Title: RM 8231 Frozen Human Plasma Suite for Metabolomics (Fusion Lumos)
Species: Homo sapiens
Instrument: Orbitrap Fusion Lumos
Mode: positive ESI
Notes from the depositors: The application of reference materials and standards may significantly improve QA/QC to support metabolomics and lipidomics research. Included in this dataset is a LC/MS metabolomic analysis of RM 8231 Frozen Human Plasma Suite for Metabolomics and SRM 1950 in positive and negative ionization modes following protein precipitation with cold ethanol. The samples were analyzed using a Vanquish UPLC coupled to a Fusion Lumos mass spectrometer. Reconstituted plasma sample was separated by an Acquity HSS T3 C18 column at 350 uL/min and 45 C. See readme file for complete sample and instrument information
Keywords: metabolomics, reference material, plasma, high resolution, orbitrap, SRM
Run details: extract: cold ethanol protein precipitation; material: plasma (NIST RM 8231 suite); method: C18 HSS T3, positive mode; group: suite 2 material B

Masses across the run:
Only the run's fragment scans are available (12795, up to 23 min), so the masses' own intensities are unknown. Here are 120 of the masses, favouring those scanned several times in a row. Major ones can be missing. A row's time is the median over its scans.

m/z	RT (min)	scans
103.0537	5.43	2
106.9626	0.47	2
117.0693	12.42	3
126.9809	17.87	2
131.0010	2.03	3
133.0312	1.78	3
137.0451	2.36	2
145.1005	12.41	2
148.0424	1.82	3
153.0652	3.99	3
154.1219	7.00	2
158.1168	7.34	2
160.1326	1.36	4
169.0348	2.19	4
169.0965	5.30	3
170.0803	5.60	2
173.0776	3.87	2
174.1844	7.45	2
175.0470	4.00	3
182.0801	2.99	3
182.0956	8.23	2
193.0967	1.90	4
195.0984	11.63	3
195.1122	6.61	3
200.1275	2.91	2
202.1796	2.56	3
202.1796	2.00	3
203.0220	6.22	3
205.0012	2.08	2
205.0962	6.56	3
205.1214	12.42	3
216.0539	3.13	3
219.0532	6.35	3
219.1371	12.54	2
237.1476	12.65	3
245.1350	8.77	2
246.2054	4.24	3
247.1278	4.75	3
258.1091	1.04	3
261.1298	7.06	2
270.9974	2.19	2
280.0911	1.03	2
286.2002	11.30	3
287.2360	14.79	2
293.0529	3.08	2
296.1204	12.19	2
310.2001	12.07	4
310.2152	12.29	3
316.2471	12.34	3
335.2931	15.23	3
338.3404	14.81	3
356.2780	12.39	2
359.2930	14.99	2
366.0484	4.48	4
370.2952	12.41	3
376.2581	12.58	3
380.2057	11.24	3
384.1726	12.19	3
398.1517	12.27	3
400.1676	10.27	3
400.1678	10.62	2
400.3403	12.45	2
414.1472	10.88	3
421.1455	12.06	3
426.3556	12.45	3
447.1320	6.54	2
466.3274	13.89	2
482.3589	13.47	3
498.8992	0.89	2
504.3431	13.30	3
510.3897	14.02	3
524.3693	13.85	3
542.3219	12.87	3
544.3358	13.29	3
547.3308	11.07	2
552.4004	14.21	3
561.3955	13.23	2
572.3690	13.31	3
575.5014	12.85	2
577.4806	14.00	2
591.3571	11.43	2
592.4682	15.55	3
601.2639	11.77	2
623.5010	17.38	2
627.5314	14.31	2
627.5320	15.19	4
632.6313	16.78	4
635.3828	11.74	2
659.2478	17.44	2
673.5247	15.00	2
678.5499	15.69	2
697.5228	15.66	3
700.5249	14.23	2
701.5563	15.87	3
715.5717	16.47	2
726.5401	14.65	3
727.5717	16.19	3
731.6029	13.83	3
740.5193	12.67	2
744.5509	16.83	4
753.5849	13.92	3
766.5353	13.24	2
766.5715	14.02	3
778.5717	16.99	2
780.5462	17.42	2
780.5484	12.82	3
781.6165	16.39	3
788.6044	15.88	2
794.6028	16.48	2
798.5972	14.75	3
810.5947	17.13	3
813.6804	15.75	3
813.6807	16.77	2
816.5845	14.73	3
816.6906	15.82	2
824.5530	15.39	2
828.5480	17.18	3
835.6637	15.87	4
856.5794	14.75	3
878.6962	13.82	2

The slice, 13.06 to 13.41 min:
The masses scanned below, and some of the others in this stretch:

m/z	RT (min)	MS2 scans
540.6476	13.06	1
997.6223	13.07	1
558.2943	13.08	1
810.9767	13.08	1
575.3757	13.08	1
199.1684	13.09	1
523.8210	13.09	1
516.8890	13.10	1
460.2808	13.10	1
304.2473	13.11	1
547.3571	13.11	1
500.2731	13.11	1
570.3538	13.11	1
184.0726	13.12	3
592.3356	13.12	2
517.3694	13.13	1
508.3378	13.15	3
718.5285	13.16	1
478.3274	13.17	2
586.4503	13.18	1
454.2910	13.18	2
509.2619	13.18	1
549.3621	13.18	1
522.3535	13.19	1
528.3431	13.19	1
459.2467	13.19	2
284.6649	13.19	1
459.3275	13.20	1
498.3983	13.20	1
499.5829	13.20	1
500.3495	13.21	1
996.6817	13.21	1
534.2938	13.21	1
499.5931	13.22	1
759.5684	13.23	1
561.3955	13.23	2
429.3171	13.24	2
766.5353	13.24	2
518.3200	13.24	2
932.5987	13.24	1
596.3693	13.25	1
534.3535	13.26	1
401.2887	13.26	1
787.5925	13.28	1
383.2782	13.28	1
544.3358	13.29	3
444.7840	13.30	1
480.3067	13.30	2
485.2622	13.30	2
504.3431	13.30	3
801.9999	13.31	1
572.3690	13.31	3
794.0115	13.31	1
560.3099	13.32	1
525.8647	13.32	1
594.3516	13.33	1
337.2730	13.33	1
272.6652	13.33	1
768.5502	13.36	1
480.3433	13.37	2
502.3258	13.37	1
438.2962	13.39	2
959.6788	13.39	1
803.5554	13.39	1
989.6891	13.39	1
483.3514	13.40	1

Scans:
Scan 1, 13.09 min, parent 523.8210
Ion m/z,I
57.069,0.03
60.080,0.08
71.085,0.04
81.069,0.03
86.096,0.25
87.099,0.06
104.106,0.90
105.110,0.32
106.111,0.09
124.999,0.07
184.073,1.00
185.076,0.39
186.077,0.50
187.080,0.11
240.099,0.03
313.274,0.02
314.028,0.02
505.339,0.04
Fragments with one fitting formula: 104.106 C5H14NO+, 86.096 C5H12N+, 60.080 C3H10N+. Often a marker: 104.106 (choline); isomers are possible. Formula: undetermined. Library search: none.

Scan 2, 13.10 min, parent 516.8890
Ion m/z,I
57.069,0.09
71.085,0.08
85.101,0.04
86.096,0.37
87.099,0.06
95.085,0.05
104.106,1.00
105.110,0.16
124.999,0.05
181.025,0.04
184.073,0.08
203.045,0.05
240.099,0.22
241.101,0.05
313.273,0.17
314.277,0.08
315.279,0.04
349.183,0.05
Fragments with one fitting formula: 104.106 C5H14NO+, 86.096 C5H12N+, 71.085 C5H11+, 57.069 C4H9+. Often a marker: 104.106 (choline); isomers are possible. Formula: undetermined. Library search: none.

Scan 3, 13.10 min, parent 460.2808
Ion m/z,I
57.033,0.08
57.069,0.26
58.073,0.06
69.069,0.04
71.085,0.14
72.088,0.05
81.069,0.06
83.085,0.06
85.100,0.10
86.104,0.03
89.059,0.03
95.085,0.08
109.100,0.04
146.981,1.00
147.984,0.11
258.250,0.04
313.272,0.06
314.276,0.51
Tentative composition C23H43NO6P+. Another ion of the same compound would help confirm this.

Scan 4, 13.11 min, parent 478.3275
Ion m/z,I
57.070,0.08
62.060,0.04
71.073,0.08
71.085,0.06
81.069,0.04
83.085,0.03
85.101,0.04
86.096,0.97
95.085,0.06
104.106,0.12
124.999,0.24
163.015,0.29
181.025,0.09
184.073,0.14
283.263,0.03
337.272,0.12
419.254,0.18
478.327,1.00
Mass differences fit C3H9N to 419.254. A weak lead: LPC 16:0, C24H50NO7P, [M+H-H2O]+.

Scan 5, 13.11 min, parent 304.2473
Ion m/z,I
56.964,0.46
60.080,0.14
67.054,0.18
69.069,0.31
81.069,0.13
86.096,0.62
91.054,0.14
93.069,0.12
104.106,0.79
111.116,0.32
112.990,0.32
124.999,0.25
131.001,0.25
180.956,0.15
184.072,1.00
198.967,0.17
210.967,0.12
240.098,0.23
Fragments with one fitting formula: 111.116 C8H15+, 104.106 C5H14NO+, 86.096 C5H12N+, 69.069 C5H9+, 67.054 C5H7+. Often a marker: 104.106 (choline); isomers are possible. Formula: undetermined. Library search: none.

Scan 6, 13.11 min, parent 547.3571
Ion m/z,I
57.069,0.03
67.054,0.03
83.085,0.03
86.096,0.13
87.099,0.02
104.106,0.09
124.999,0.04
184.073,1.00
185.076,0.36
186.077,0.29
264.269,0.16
Tentative composition C28H53NO7P+. The selected precursor is its M+1 isotope peak.

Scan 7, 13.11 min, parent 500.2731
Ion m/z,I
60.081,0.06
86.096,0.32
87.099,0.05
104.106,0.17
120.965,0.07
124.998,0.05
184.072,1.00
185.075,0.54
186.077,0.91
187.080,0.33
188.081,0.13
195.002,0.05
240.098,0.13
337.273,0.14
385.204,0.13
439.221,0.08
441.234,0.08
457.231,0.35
Composition C23H44NNaO7P+; not identified further. Likely class: Glycerophospholipids.

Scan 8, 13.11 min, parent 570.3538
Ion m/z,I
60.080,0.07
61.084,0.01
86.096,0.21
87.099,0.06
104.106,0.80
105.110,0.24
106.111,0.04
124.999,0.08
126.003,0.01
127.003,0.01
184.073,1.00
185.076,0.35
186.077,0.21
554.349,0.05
Level 3: LPC 22:5 | C30H52NO7P | [M+H]+.

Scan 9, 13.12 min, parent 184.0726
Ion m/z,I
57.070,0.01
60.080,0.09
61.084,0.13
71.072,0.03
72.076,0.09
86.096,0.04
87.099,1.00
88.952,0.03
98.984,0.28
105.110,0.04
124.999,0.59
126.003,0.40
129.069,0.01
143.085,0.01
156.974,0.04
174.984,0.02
Mass differences fit C3H9N to 124.999. Composition C5H15NO4P+; not identified further. Some main peaks are unassigned, so the spectrum may be mixed.

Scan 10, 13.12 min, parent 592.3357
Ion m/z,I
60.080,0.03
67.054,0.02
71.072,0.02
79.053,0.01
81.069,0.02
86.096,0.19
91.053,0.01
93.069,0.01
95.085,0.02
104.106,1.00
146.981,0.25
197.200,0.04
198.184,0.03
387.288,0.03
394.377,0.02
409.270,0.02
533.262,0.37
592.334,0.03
Appears at about the same time as scan 8, and together they fit one molecule, C30H52NO7P, as [M+H]+ there and [M+Na]+ here. Mass differences fit C3H9N to 533.262. Probably LPC 22:5, C30H52NO7P, as [M+Na]+.

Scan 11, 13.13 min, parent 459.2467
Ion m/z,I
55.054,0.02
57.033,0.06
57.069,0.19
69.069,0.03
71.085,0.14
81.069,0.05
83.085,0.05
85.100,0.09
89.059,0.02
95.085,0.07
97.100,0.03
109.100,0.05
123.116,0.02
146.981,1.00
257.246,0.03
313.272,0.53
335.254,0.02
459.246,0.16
Tentative composition C21H41NaO7P+. Likely class: Glycerophospholipids.
Possible structures for C21H41O7P [M+Na]+ (probability):
CCCCCCCCCCCCCCCC(=O)OCC(O)COP1(=O)OCCO1 (in silico) 0.12
none of these 0.88

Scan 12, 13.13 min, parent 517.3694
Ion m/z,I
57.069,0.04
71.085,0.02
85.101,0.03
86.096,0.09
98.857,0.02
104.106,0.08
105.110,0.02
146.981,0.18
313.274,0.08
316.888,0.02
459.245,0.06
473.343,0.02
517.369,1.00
Fragments with one fitting formula: 104.106 C5H14NO+, 86.096 C5H12N+, 85.101 C6H13+, 71.085 C5H11+, 57.069 C4H9+. Often a marker: 104.106 (choline), 86.096 (leucine or isoleucine immonium); isomers are possible. Formula: undetermined. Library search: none.

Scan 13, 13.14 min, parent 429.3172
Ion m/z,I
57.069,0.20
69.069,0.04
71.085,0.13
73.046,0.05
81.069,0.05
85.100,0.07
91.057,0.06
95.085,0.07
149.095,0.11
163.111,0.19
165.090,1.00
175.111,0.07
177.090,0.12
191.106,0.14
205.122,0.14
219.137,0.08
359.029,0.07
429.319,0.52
Reads as siloxane background ion. This scan alone may not settle the call.

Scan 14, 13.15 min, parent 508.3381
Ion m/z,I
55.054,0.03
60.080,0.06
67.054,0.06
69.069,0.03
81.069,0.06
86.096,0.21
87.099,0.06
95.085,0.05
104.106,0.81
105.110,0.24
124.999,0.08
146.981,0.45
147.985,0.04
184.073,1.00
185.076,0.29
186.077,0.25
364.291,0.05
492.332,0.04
Probably LPC 17:1, C25H50NO7P, as [M+H]+.

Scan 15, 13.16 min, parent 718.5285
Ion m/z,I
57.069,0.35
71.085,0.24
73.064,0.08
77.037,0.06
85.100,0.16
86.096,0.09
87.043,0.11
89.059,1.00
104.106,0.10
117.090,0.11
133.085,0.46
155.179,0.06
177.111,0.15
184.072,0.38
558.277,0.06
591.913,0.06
Fragments with one fitting formula: 133.085 C6H13O3+, 89.059 C4H9O2+, 85.100 C6H13+, 71.085 C5H11+, 57.069 C4H9+. Often a marker: 133.085 (polyethylene glycol unit), 89.059 (polyethylene glycol unit); isomers are possible. Formula: undetermined. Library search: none.

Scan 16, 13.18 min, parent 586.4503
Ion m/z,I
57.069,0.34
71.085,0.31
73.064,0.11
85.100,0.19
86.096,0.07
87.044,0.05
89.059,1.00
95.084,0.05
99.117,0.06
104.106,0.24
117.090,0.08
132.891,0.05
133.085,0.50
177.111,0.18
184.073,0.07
Composition C29H64NO10+; not identified further. Likely class: Organooxygen compounds.

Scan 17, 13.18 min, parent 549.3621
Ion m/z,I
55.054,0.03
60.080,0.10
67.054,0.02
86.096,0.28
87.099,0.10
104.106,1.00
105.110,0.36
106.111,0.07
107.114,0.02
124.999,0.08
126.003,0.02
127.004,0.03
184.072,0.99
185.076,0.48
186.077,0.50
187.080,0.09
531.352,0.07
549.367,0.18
Tentative composition C27H54N2O7P+. Another ion of the same compound would help confirm this.

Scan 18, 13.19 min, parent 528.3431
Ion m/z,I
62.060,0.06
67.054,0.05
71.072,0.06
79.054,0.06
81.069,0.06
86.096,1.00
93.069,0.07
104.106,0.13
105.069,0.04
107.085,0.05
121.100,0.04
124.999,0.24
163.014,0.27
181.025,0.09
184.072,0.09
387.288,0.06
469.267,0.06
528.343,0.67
Tentative composition C28H51NO6P+. Likely class: Glycerophospholipids.

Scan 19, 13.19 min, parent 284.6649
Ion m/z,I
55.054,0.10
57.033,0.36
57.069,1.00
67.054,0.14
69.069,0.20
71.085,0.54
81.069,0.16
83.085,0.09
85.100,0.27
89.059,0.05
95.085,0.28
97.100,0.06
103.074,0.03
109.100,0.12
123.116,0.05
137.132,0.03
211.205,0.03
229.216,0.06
Fragments with one fitting formula: 81.069 C6H9+, 71.085 C5H11+, 69.069 C5H9+, 57.069 C4H9+, 57.033 C3H5O+. Formula: undetermined. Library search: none.

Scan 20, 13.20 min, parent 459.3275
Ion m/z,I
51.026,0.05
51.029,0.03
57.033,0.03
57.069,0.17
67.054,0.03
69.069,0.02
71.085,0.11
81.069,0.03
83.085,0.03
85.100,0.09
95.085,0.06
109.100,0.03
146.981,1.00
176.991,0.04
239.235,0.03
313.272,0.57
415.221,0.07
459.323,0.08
Fragments with one fitting formula: 95.085 C7H11+, 85.100 C6H13+, 71.085 C5H11+, 57.069 C4H9+. Formula: undetermined. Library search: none.

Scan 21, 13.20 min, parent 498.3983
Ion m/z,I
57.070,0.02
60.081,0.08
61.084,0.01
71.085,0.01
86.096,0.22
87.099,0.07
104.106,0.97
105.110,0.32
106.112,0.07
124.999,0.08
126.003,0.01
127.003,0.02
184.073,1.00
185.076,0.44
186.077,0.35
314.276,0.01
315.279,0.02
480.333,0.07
Fragments with one fitting formula: 104.106 C5H14NO+, 86.096 C5H12N+, 60.081 C3H10N+. Often a marker: 104.106 (choline); isomers are possible. Formula: undetermined. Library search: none.

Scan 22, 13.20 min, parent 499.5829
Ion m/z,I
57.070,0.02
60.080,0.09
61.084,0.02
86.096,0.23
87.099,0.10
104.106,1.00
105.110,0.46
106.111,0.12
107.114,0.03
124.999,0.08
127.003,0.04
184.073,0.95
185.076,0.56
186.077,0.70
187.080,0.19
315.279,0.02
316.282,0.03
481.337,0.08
Fragments with one fitting formula: 104.106 C5H14NO+, 86.096 C5H12N+, 60.080 C3H10N+. Often a marker: 104.106 (choline); isomers are possible. Formula: undetermined. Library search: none.

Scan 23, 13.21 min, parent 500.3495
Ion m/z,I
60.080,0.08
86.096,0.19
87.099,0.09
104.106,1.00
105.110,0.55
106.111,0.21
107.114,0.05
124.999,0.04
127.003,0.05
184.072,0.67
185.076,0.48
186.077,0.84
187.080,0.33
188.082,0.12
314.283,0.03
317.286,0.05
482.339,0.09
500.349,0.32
Fragments with one fitting formula: 104.106 C5H14NO+, 86.096 C5H12N+, 60.080 C3H10N+. Often a marker: 104.106 (choline); isomers are possible. Formula: undetermined. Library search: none.

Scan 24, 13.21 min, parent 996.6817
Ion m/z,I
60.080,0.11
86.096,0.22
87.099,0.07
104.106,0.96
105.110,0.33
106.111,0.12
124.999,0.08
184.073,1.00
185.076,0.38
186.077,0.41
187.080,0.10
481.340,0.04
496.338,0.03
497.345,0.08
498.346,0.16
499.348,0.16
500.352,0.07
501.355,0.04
Fragments with one fitting formula: 104.106 C5H14NO+, 86.096 C5H12N+, 60.080 C3H10N+. Often a marker: 104.106 (choline); isomers are possible. Formula: undetermined. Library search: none.

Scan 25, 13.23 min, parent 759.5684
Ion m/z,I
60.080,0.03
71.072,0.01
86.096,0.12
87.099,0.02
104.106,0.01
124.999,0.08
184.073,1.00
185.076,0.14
A weak lead: PC 34:2, C42H80NO8P, [M+H]+. The selected precursor is its M+1 isotope peak.

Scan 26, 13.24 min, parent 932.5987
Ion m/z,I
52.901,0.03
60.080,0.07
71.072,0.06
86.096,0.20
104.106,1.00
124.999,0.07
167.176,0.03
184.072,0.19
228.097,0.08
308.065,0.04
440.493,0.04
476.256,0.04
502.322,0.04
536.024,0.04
Fragments with one fitting formula: 104.106 C5H14NO+, 86.096 C5H12N+, 60.080 C3H10N+. Often a marker: 104.106 (choline); isomers are possible. Formula: undetermined. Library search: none.

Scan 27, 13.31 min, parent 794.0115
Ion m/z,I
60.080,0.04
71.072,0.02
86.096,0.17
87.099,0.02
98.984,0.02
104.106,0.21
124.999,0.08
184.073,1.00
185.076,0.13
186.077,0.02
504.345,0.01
Fragments with one fitting formula: 104.106 C5H14NO+, 86.096 C5H12N+. Often a marker: 104.106 (choline); isomers are possible. Formula: undetermined. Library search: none.

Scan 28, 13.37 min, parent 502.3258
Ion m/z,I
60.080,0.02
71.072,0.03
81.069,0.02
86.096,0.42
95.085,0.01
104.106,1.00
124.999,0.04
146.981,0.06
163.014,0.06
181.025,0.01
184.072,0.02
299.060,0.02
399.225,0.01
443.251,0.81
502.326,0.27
Composition C24H50NNaO6P+; not identified further. Likely class: Glycerophospholipids.

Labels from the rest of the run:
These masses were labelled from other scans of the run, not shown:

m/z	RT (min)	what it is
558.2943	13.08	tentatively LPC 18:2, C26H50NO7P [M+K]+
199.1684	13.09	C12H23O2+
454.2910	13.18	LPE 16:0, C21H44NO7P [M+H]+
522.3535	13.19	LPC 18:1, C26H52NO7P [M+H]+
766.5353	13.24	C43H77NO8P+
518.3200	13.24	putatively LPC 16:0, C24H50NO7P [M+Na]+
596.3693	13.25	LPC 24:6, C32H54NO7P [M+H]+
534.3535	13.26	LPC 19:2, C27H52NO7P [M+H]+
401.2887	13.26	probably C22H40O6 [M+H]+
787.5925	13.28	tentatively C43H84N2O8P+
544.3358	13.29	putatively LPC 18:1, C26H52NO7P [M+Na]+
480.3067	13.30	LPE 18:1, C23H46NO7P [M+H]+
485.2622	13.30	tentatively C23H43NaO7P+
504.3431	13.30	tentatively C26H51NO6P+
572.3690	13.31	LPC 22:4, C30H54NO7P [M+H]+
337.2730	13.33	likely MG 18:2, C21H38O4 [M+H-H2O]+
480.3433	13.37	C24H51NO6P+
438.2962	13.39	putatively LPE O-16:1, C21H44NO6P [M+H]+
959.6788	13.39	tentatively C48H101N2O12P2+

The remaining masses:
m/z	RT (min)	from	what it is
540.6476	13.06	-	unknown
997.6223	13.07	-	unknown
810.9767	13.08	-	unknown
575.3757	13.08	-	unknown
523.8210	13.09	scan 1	unknown
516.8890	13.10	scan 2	unknown
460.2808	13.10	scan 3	tentatively C23H43NO6P+
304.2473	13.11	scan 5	unknown
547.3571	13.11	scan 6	perhaps an isotope peak of C28H53NO7P+
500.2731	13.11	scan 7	C23H44NNaO7P+
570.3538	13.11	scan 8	LPC 22:5, C30H52NO7P [M+H]+
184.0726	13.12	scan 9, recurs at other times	probably C5H15NO4P+ (the spectrum may be mixed) (perhaps background, or a peak's tail)
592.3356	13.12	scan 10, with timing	probably [M+Na]+ of the molecule that gives 570.3538 (LPC 22:5)
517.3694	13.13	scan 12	unknown
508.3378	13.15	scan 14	likely LPC 17:1, C25H50NO7P [M+H]+
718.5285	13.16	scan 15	unknown
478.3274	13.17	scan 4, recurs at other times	tentatively LPC 16:0, C24H50NO7P [M+H-H2O]+ (perhaps background, or a peak's tail)
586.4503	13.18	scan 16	C29H64NO10+
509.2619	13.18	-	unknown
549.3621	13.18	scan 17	tentatively C27H54N2O7P+
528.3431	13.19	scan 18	tentatively C28H51NO6P+
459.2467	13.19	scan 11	tentatively C21H41NaO7P+
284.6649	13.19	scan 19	unknown
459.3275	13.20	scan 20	unknown
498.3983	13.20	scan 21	unknown
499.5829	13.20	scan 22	unknown
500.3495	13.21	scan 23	unknown
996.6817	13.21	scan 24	unknown
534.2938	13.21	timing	probably [M+K]+ of the molecule that gives 518.3200 (putatively LPC 16:0)
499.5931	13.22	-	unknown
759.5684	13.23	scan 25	perhaps an isotope peak of C42H81NO8P+
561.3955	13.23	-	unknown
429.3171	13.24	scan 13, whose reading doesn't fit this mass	unknown
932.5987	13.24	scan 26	unknown
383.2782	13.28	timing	probably [M+H-H2O]+ of the molecule that gives 401.2887 (C22H40O6)
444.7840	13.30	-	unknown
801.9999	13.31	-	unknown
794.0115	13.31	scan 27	unknown
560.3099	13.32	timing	probably [M+K]+ of the molecule that gives 544.3358 (putatively LPC 18:1)
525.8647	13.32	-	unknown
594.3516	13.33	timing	probably [M+Na]+ of the molecule that gives 572.3690 (LPC 22:4)
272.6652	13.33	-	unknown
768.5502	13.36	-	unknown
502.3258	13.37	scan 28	C24H50NNaO6P+
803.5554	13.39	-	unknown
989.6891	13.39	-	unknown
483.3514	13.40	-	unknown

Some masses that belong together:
- At 13.11 min, 2 masses probably come from one molecule, LPC 22:5 (C30H52NO7P): 570.3538 [M+H]+ and 592.3356 [M+Na]+.
- At 13.24 min, 2 masses probably come from one molecule, putatively LPC 16:0 (C24H50NO7P): 518.3200 [M+Na]+ and 534.2938 [M+K]+.
- At 13.26 min, 2 masses probably come from one molecule, C22H40O6: 401.2887 [M+H]+ and 383.2782 [M+H-H2O]+.
- At 13.29 min, 2 masses probably come from one molecule, putatively LPC 18:1 (C26H52NO7P): 544.3358 [M+Na]+ and 560.3099 [M+K]+.
- At 13.31 min, 2 masses probably come from one molecule, LPC 22:4 (C30H54NO7P): 572.3690 [M+H]+ and 594.3516 [M+Na]+.